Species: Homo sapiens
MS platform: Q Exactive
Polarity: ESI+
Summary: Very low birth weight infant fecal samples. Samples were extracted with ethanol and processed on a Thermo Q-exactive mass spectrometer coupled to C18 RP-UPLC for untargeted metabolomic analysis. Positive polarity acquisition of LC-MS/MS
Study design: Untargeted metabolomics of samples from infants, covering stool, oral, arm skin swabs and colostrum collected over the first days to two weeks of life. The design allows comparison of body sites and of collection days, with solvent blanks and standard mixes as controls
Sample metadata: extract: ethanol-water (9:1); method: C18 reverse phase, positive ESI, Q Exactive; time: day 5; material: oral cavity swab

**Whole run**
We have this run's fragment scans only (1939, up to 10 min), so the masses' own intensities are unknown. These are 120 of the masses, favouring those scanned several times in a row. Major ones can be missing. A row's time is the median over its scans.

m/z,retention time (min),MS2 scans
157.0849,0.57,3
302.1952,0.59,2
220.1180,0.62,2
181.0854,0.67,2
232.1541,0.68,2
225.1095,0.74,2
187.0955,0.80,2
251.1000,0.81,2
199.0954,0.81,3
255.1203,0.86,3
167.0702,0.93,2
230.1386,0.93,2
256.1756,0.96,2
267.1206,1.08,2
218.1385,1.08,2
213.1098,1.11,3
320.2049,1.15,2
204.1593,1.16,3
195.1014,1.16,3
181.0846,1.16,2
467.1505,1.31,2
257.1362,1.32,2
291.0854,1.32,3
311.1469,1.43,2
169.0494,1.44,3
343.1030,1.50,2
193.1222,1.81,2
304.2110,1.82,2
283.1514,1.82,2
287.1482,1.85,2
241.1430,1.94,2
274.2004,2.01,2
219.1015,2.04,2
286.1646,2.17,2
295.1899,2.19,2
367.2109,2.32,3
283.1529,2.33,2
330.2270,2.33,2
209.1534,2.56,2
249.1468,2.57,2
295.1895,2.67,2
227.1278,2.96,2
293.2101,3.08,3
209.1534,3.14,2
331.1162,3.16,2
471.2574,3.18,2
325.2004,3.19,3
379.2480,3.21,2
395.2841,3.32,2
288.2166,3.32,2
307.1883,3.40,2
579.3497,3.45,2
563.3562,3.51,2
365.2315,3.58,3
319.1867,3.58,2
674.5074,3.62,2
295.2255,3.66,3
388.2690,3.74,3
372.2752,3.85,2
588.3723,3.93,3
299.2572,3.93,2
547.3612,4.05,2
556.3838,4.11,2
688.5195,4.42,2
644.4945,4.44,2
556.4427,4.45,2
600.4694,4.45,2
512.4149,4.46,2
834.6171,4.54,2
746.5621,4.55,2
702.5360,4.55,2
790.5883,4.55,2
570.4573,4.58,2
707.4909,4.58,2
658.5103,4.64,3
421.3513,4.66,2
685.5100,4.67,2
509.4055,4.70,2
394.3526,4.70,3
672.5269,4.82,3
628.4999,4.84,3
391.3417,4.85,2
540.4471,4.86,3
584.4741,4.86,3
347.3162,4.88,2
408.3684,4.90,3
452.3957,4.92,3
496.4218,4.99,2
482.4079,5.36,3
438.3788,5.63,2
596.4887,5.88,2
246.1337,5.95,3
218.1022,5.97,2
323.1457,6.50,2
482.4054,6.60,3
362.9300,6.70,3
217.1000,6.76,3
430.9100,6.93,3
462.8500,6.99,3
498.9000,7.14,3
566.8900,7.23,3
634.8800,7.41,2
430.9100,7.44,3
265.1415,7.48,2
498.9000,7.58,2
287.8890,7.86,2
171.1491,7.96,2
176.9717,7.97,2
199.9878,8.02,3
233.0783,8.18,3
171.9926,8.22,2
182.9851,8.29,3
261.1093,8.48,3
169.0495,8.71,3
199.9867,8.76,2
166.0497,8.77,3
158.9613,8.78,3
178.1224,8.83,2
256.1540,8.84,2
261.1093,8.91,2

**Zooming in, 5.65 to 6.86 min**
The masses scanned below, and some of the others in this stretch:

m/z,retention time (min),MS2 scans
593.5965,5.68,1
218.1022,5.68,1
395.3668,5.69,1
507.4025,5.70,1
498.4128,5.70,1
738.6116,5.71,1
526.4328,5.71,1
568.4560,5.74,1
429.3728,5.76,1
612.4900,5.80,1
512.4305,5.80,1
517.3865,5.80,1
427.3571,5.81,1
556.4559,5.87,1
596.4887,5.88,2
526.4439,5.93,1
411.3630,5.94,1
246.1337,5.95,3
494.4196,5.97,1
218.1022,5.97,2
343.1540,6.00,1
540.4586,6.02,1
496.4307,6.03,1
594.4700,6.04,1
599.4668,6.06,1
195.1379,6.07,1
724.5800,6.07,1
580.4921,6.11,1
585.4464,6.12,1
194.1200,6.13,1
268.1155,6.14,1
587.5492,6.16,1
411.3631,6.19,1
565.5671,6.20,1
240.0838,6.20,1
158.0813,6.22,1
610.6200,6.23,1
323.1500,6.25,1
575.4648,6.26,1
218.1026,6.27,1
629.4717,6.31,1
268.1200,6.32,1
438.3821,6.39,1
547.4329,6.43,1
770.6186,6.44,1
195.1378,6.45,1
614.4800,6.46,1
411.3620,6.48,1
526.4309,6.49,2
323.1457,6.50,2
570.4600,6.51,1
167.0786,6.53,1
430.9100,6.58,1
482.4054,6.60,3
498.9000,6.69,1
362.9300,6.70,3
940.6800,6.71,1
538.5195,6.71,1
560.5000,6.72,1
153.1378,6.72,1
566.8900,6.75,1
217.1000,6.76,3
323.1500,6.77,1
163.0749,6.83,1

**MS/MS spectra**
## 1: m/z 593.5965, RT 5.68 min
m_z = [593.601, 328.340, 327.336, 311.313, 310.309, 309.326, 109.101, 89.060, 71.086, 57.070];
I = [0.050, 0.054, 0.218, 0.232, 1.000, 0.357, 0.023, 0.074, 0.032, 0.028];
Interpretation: [M+H]+ of C38H76N2O2; probably CCCCCCCCCCCCCCCCCC(=O)NCCNC(=O)CCCCCCCCCCCCCCCCC or a near isomer. (p = 0.75). Class: Fatty Acyls.
Fragment ions: 309.326: C20H41N2+; 310.309: C20H40NO+; 327.336: C20H43N2O+; 593.601: C38H77N2O2+ precursor

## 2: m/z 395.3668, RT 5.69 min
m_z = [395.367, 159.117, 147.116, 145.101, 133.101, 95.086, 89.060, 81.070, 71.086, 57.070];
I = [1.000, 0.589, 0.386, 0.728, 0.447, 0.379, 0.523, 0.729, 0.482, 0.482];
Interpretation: Likely formula C29H50O2 ([M+H-2H2O]+, ion C29H47+). (p = 0.84).
Fragment ions: 57.070: C4H9+; 71.086: C5H11+; 81.070: C6H9+; 95.086: C7H11+; 133.101: C10H13+; 145.101: C11H13+; 147.116: C11H15+; 159.117: C12H15+; 395.367: C29H47+ precursor

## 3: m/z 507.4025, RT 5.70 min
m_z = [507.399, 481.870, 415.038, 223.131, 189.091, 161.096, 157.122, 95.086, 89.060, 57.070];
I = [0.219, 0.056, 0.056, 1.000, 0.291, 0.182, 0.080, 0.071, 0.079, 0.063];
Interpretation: By mass alone: 95.086 C7H11+, 89.060 C4H9O2+, 57.070 C4H9+. Formula: undetermined. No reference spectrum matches.

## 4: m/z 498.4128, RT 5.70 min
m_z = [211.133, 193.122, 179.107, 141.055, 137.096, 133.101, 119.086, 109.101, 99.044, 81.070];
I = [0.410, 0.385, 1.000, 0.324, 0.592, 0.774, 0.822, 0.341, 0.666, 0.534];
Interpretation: Formula candidates: C29H56NO5+ 0.50. If C29H56NO5+: fragment formulas: 211.133 C12H19O3+, 193.122 C12H17O2+, 179.107 C11H15O2+, 141.055 C7H9O3+, 137.096 C9H13O+, 133.101 C10H13+, 119.086 C9H11+, 109.101 C8H13+, 99.044 C5H7O2+, 81.070 C6H9+. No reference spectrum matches.

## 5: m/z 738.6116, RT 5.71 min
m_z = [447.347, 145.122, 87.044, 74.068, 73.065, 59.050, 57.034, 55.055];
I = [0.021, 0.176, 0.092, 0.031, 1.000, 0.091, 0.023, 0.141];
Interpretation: Ion formula probably C40H84NO10+. Another ion of the same compound would help confirm this. (p = 0.65).
Fragment ions: 55.055: C4H7+; 59.050: C3H7O+; 73.065: C4H9O+; 87.044: C4H7O2+; 145.122: C8H17O2+

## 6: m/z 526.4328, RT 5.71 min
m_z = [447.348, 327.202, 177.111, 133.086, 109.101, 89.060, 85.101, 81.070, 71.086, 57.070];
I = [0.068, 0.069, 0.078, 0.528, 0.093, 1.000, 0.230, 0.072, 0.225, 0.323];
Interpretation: Tentatively CCCCCCCCCCCCCOCCOCCOCCOCCOCCOCCOCCO or a related isomer (C27H56O8, [M+NH4]+). (p = 0.68).
Fragment ions: 57.070: C4H9+; 71.086: C5H11+; 81.070: C6H9+; 85.101: C6H13+; 109.101: C8H13+; 327.202: C14H31O8+ (loss of C13H29N)

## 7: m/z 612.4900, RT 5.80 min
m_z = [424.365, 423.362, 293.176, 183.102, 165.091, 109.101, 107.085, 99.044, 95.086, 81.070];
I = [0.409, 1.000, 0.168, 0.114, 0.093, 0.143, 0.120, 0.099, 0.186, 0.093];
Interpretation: By mass alone: 109.101 C8H13+, 107.085 C8H11+, 95.086 C7H11+, 81.070 C6H9+. Formula: undetermined. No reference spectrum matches.

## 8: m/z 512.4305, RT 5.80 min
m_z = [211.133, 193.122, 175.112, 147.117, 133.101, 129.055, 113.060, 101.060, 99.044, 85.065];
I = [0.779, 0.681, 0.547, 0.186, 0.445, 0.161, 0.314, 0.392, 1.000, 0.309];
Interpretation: Likely formula C30H54O5 ([M+NH4]+, ion C30H58NO5+). (p = 0.77).
Fragment ions: 85.065: C5H9O+; 99.044: C5H7O2+; 101.060: C5H9O2+; 113.060: C6H9O2+; 129.055: C6H9O3+; 133.101: C10H13+; 147.117: C11H15+; 175.112: C12H15O+; 193.122: C12H17O2+; 211.133: C12H19O3+

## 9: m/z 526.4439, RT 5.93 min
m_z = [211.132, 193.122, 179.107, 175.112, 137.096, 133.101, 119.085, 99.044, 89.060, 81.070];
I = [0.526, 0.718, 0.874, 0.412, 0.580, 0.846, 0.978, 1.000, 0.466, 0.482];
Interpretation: Ion formula probably C31H60NO5+. (p = 0.56).
Fragment ions: 81.070: C6H9+; 99.044: C5H7O2+; 119.085: C9H11+; 133.101: C10H13+; 137.096: C9H13O+; 175.112: C12H15O+; 179.107: C11H15O2+; 193.122: C12H17O2+; 211.132: C12H19O3+

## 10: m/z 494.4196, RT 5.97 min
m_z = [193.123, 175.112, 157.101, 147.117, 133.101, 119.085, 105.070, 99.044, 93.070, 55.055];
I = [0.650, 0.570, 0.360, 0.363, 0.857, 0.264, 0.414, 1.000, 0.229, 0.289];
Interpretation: Likely formula C30H52O4 ([M+NH4]+, ion C30H56NO4+). (p = 0.81).
Fragment ions: 55.055: C4H7+; 93.070: C7H9+; 99.044: C5H7O2+; 105.070: C8H9+; 119.085: C9H11+; 133.101: C10H13+; 147.117: C11H15+; 157.101: C12H13+; 175.112: C12H15O+; 193.123: C12H17O2+

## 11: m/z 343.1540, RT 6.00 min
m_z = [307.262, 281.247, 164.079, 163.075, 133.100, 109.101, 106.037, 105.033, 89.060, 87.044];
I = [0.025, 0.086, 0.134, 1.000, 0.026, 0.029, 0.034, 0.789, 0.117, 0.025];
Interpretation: [M+H]+ of C20H22O5; best candidate, uncertain: Di(propylene glycol) dibenzoate, CC(COCC(C)OC(=O)c1ccccc1)OC(=O)c1ccccc1. (p = 0.60).
Chance of each structure for C20H22O5 [M+H]+: Di(propylene glycol) dibenzoate, CC(COCC(C)OC(=O)c1ccccc1)OC(=O)c1ccccc1, p=0.60; 2-(2-benzoyloxypropoxy)propyl benzoate, CC(COC(=O)c1ccccc1)OCC(C)OC(=O)c1ccccc1, p=0.11; 3-(3-benzoyloxypropoxy)propyl benzoate, O=C(OCCCOCCCOC(=O)c1ccccc1)c1ccccc1, p=0.10; 2-(1-benzoyloxypropan-2-yloxy)propyl benzoate, CC(COC(=O)c1ccccc1)OC(C)COC(=O)c1ccccc1, p=0.09; not listed, p=0.10
Fragment ions: 105.033: C7H5O+; 163.075: C10H11O2+ (loss of C10H12O3)

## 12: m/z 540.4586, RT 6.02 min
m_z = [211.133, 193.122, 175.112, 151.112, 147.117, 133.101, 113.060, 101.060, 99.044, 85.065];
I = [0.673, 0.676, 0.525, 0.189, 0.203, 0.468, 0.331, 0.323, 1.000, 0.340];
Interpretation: Ion formula probably C32H62NO5+. (p = 0.58).
Fragment ions: 85.065: C5H9O+; 99.044: C5H7O2+; 101.060: C5H9O2+; 113.060: C6H9O2+; 133.101: C10H13+; 147.117: C11H15+; 151.112: C10H15O+; 175.112: C12H15O+; 193.122: C12H17O2+; 211.133: C12H19O3+

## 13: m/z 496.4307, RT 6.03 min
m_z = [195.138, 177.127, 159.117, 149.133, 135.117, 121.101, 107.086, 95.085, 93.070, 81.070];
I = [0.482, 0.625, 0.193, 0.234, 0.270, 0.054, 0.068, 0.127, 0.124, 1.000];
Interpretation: By mass alone: 159.117 C12H15+, 149.133 C11H17+, 135.117 C10H15+, 107.086 C8H11+, 95.085 C7H11+, 93.070 C7H9+, 81.070 C6H9+. Formula: undetermined. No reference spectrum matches.

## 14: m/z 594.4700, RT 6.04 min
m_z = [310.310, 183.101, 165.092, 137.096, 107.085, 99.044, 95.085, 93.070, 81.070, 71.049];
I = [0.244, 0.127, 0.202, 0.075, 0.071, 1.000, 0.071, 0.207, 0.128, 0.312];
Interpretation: Ion formula probably C35H64NO6+. A better scan would help confirm this. (p = 0.60).
Fragment ions: 71.049: C4H7O+; 81.070: C6H9+; 93.070: C7H9+; 95.085: C7H11+; 99.044: C5H7O2+; 107.085: C8H11+; 137.096: C9H13O+; 165.092: C10H13O2+; 183.101: C10H15O3+; 310.310: C20H40NO+

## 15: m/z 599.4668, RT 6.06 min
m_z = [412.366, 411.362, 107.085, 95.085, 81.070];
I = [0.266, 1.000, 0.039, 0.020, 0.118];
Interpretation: Likely formula C38H62O5 ([M+H]+, ion C38H63O5+). (p = 0.79). Class: Steroids and steroid derivatives.
Chance of each structure for C38H62O5 [M+H]+: CCC(CCC(C)C1CCC2C3C(=O)C=C4CC(OC(=O)CCCCCCCC(=O)O)CCC4(C)C3CCC12C)C(C)C (in silico), p=0.13; CCCCCCCCCCCCC=CC12C(=O)OC3(C)OC4(C)OC(=O)C(=CC1CCCCCCCCCCCC)C4C32, p=0.06; not listed, p=0.81
Fragment ions: 81.070: C6H9+; 411.362: C29H47O+ (loss of C9H16O4)

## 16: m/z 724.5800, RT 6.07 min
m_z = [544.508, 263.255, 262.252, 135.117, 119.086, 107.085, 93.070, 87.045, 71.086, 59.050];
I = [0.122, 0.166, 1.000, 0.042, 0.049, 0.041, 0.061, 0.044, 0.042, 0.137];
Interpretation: By mass alone: 93.070 C7H9+, 59.050 C3H7O+. Formula: undetermined. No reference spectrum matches.

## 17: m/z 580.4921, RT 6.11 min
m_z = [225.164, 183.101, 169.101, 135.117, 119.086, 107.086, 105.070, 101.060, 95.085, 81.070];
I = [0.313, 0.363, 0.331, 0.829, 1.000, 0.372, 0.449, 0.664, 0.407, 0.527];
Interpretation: Formula candidates: C35H66NO5+ 0.80. If right, neutral C35H62O5, [M+NH4]+. If C35H66NO5+: assigned product ions: 225.164 C17H21+, 183.101 C10H15O3+, 169.101 C13H13+, 135.117 C10H15+, 119.086 C9H11+, 107.086 C8H11+, 105.070 C8H9+, 101.060 C5H9O2+, 95.085 C7H11+, 81.070 C6H9+. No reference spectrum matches.

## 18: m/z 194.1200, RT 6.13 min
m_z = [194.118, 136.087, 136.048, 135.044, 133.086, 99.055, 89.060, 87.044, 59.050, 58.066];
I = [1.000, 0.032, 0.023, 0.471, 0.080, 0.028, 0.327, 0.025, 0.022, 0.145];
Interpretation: Likely formula C11H15NO2 ([M+H]+, ion C11H16NO2+). (p = 0.81).
Chance of each structure for C11H15NO2 [M+H]+: Butyl 4-aminobenzoate, CCCCOC(=O)c1ccc(N)cc1, p=0.20; pentyl pyridine-4-carboxylate, CCCCCOC(=O)c1ccncc1, p=0.04; not listed, p=0.76
Fragment ions: 58.066: C3H8N+ (loss of C8H8O2); 59.050: C3H7O+ (loss of C8H9NO); 87.044: C4H7O2+ (loss of C7H9N); 135.044: C8H7O2+ (loss of C3H9N); 194.118: C11H16NO2+ precursor

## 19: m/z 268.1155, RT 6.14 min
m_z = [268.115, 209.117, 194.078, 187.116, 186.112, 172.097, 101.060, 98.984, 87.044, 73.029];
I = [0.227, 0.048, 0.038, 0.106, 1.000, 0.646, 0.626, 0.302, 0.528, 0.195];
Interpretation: Likely formula C11H19NO5 ([M+Na]+, ion C11H19NNaO5+). Another ion of the same compound would help confirm this. (p = 0.85).
Fragment ions: 73.029: C3H5O2+ (loss of C8H14NNaO3); 87.044: C4H7O2+ (loss of C7H12NNaO3); 101.060: C5H9O2+ (loss of C6H10NNaO3); 172.097: C8H14NO3+ (loss of C3H5NaO2); 186.112: C9H16NO3+ (loss of C2H3NaO2); 268.115: C11H19NNaO5+ precursor

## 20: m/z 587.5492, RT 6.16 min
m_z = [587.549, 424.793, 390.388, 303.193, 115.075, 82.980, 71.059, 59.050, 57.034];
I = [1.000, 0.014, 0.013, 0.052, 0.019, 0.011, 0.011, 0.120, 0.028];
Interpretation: [M+Na]+ of C36H72N2O2; probably N-[2-(hexadecanoylamino)ethyl]octadecanamide, CCCCCCCCCCCCCCCCCC(=O)NCCNC(=O)CCCCCCCCCCCCCCC or a near isomer. Another ion of the same compound would help confirm this. (p = 0.73).
Fragment ions: 57.034: C3H5O+; 59.050: C3H7O+; 115.075: C6H11O2+; 587.549: C36H72N2NaO2+ precursor

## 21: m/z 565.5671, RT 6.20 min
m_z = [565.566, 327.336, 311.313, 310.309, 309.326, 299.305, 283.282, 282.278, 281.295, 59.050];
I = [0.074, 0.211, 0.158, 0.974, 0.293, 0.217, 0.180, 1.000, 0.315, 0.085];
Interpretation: Comes out with scan 20, and the two masses fit one molecule, C36H72N2O2, as [M+Na]+ there and [M+H]+ here. [M+H]+ of C36H72N2O2; probably N-[2-(hexadecanoylamino)ethyl]octadecanamide, CCCCCCCCCCCCCCCCCC(=O)NCCNC(=O)CCCCCCCCCCCCCCC or a near isomer. (p = 0.73).
Fragment ions: 281.295: C18H37N2+; 282.278: C18H36NO+; 299.305: C18H39N2O+; 309.326: C20H41N2+; 310.309: C20H40NO+; 327.336: C20H43N2O+; 565.566: C36H73N2O2+ precursor

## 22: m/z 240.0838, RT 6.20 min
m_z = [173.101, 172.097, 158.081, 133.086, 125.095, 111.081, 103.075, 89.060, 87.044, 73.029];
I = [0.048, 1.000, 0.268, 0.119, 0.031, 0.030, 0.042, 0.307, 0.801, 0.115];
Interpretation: Likely formula C9H15NO5 ([M+Na]+, ion C9H15NNaO5+). Another ion of the same compound would help confirm this. (p = 0.76).
Fragment ions: 73.029: C3H5O2+ (loss of C6H10NNaO3); 87.044: C4H7O2+ (loss of C5H8NNaO3); 89.060: C4H9O2+ (loss of C5H6NNaO3); 103.075: C5H11O2+ (loss of C4H4NNaO3); 133.086: C6H13O3+ (loss of C3H2NNaO2); 158.081: C7H12NO3+ (loss of C2H3NaO2); 172.097: C8H14NO3+ (loss of CHNaO2)

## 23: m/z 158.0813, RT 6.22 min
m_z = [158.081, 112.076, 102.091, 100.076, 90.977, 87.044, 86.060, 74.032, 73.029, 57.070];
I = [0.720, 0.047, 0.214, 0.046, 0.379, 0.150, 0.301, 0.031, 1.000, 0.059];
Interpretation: Ion formula probably C7H12NO3+. (p = 0.81).
Fragment ions: 57.070: C4H9+ (loss of C3H3NO3); 73.029: C3H5O2+ (loss of C4H7NO); 86.060: C4H8NO+ (loss of C3H4O2); 87.044: C4H7O2+ (loss of C3H5NO); 100.076: C5H10NO+ (loss of C2H2O2); 102.091: C5H12NO+ (loss of C2O2); 112.076: C6H10NO+ (loss of CH2O2); 158.081: C7H12NO3+ precursor

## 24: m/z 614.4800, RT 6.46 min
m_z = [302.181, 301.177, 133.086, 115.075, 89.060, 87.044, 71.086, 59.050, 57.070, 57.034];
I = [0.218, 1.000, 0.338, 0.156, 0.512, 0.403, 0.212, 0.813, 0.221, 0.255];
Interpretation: By mass alone: 89.060 C4H9O2+, 87.044 C4H7O2+, 71.086 C5H11+, 59.050 C3H7O+, 57.070 C4H9+, 57.034 C3H5O+. Formula: undetermined. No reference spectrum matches.

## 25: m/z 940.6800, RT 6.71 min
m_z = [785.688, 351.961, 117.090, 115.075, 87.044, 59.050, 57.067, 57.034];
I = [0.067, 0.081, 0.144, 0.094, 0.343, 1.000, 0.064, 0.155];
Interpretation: By mass alone: 87.044 C4H7O2+, 59.050 C3H7O+, 57.034 C3H5O+. Formula: undetermined. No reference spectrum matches.

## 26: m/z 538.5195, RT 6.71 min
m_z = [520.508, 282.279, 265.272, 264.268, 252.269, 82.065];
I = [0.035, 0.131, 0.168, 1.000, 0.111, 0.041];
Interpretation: ceramide; Cer 18:1;O2/16:0; C34H67NO3; [M+H]+.
Fragment ions: 82.065: C5H8N+; 252.269: C17H34N+; 264.268: C18H34N+; 282.279: C18H36NO+

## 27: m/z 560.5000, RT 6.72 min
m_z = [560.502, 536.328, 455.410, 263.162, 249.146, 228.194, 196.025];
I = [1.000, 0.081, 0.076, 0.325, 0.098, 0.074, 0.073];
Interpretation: Comes out with scan 26, and together they fit one molecule, C34H67NO3, as [M+H]+ there and [M+Na]+ here. Likely the lipid Cer 34:1;O2 (C34H67NO3, [M+Na]+). Another ion of the same compound would help confirm this. (p = 0.73).
Fragment ions: 249.146: C13H22NaO3+; 263.162: C14H24NaO3+; 560.502: C34H67NNaO3+ precursor

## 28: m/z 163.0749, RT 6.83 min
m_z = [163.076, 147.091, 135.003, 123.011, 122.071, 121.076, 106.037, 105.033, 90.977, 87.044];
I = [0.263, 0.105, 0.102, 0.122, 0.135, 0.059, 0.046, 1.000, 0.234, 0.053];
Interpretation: Likely formula C10H10O2 ([M+H]+, ion C10H11O2+). (p = 0.81).
Chance of each structure for C10H10O2 [M+H]+: 3-methyl-2,4-benzodioxepine, CC1OC=c2ccccc2=CO1, p=0.18; Allyl benzoate, C=CCOC(=O)c1ccccc1, p=0.11; 1-(7-methoxycyclohepta-1,3,4,6-tetraen-1-yl)ethanone, COC1=CC=C=CC=C1C(C)=O, p=0.10; not listed, p=0.61
Fragment ions: 87.044: C4H7O2+ (loss of C6H4); 105.033: C7H5O+ (loss of C3H6O); 163.076: C10H11O2+ precursor

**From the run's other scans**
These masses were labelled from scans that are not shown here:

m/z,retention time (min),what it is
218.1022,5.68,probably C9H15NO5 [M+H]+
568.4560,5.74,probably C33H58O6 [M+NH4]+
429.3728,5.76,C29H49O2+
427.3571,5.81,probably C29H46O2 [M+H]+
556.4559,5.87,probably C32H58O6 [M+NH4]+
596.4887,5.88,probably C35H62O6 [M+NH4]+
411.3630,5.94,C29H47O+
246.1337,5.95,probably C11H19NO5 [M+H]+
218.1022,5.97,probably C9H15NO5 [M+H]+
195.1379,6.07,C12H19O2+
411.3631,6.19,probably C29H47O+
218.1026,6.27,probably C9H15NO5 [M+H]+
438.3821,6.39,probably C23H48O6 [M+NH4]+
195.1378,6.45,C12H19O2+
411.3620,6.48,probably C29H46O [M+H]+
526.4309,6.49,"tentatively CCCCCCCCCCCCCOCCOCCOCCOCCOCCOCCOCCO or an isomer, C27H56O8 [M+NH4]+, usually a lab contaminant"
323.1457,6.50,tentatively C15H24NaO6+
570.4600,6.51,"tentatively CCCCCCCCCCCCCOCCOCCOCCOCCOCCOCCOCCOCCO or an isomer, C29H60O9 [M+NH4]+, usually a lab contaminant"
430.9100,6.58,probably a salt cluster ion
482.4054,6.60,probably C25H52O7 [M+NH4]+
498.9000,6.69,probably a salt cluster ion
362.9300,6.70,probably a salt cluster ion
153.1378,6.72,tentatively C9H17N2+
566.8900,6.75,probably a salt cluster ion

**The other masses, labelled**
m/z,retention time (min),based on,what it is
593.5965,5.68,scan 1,"likely CCCCCCCCCCCCCCCCCC(=O)NCCNC(=O)CCCCCCCCCCCCCCCCC or an isomer, C38H76N2O2 [M+H]+, usually a lab contaminant"
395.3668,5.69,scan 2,probably C29H50O2 [M+H-2H2O]+
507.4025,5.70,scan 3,not assigned
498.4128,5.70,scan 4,not assigned
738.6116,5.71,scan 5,tentatively C40H84NO10+
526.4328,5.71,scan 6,"tentatively CCCCCCCCCCCCCOCCOCCOCCOCCOCCOCCOCCO or an isomer, C27H56O8 [M+NH4]+, usually a lab contaminant"
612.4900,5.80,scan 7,not assigned
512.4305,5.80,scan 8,probably C30H54O5 [M+NH4]+
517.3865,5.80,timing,probably [M+Na]+ of the molecule that gives 512.4305 (C30H54O5)
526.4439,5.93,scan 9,tentatively C31H60NO5+
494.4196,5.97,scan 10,probably C30H52O4 [M+NH4]+
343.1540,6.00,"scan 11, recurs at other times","tentatively Di(propylene glycol) dibenzoate, C20H22O5 [M+H]+, usually a lab contaminant (perhaps background, or a peak's tail)"
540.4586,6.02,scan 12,tentatively C32H62NO5+
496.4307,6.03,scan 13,not assigned
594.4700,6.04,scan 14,tentatively C35H64NO6+
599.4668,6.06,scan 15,probably C38H62O5 [M+H]+
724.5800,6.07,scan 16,not assigned
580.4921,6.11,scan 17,not assigned
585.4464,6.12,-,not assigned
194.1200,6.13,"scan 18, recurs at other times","probably C11H15NO2 [M+H]+ (perhaps background, or a peak's tail)"
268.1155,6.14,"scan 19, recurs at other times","probably C11H19NO5 [M+Na]+ (perhaps background, or a peak's tail)"
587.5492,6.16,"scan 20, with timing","probably [M+Na]+ of the molecule that gives 565.5671 (likely N-[2-(hexadecanoylamino)ethyl]octadecanamide or an isomer), usually a lab contaminant"
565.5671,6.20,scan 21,"likely N-[2-(hexadecanoylamino)ethyl]octadecanamide or an isomer, C36H72N2O2 [M+H]+, usually a lab contaminant"
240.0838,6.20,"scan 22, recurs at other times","probably C9H15NO5 [M+Na]+ (perhaps background, or a peak's tail)"
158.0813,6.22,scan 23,tentatively C7H12NO3+
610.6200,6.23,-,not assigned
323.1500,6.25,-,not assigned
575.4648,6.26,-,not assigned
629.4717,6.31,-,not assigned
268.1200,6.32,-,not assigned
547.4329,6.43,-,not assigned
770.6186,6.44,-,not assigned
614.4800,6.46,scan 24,not assigned
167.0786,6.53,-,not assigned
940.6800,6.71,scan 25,not assigned
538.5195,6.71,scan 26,"Cer 18:1;O2/16:0, C34H67NO3 [M+H]+"
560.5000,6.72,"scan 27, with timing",probably [M+Na]+ of the molecule that gives 538.5195 (Cer 18:1;O2/16:0)
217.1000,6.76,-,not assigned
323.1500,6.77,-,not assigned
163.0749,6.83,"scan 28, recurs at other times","probably C10H10O2 [M+H]+ (perhaps background, or a peak's tail)"

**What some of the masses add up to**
- At 5.80 min, 2 masses probably come from one molecule, C30H54O5: 512.4305 [M+NH4]+ and 517.3865 [M+Na]+.
- At 6.20 min, 2 masses probably come from one molecule, likely N-[2-(hexadecanoylamino)ethyl]octadecanamide or an isomer (C36H72N2O2), usually a lab contaminant: 565.5671 [M+H]+ and 587.5492 [M+Na]+.
- At 6.71 min, 2 masses probably come from one molecule, Cer 18:1;O2/16:0 (C34H67NO3): 538.5195 [M+H]+ and 560.5000 [M+Na]+.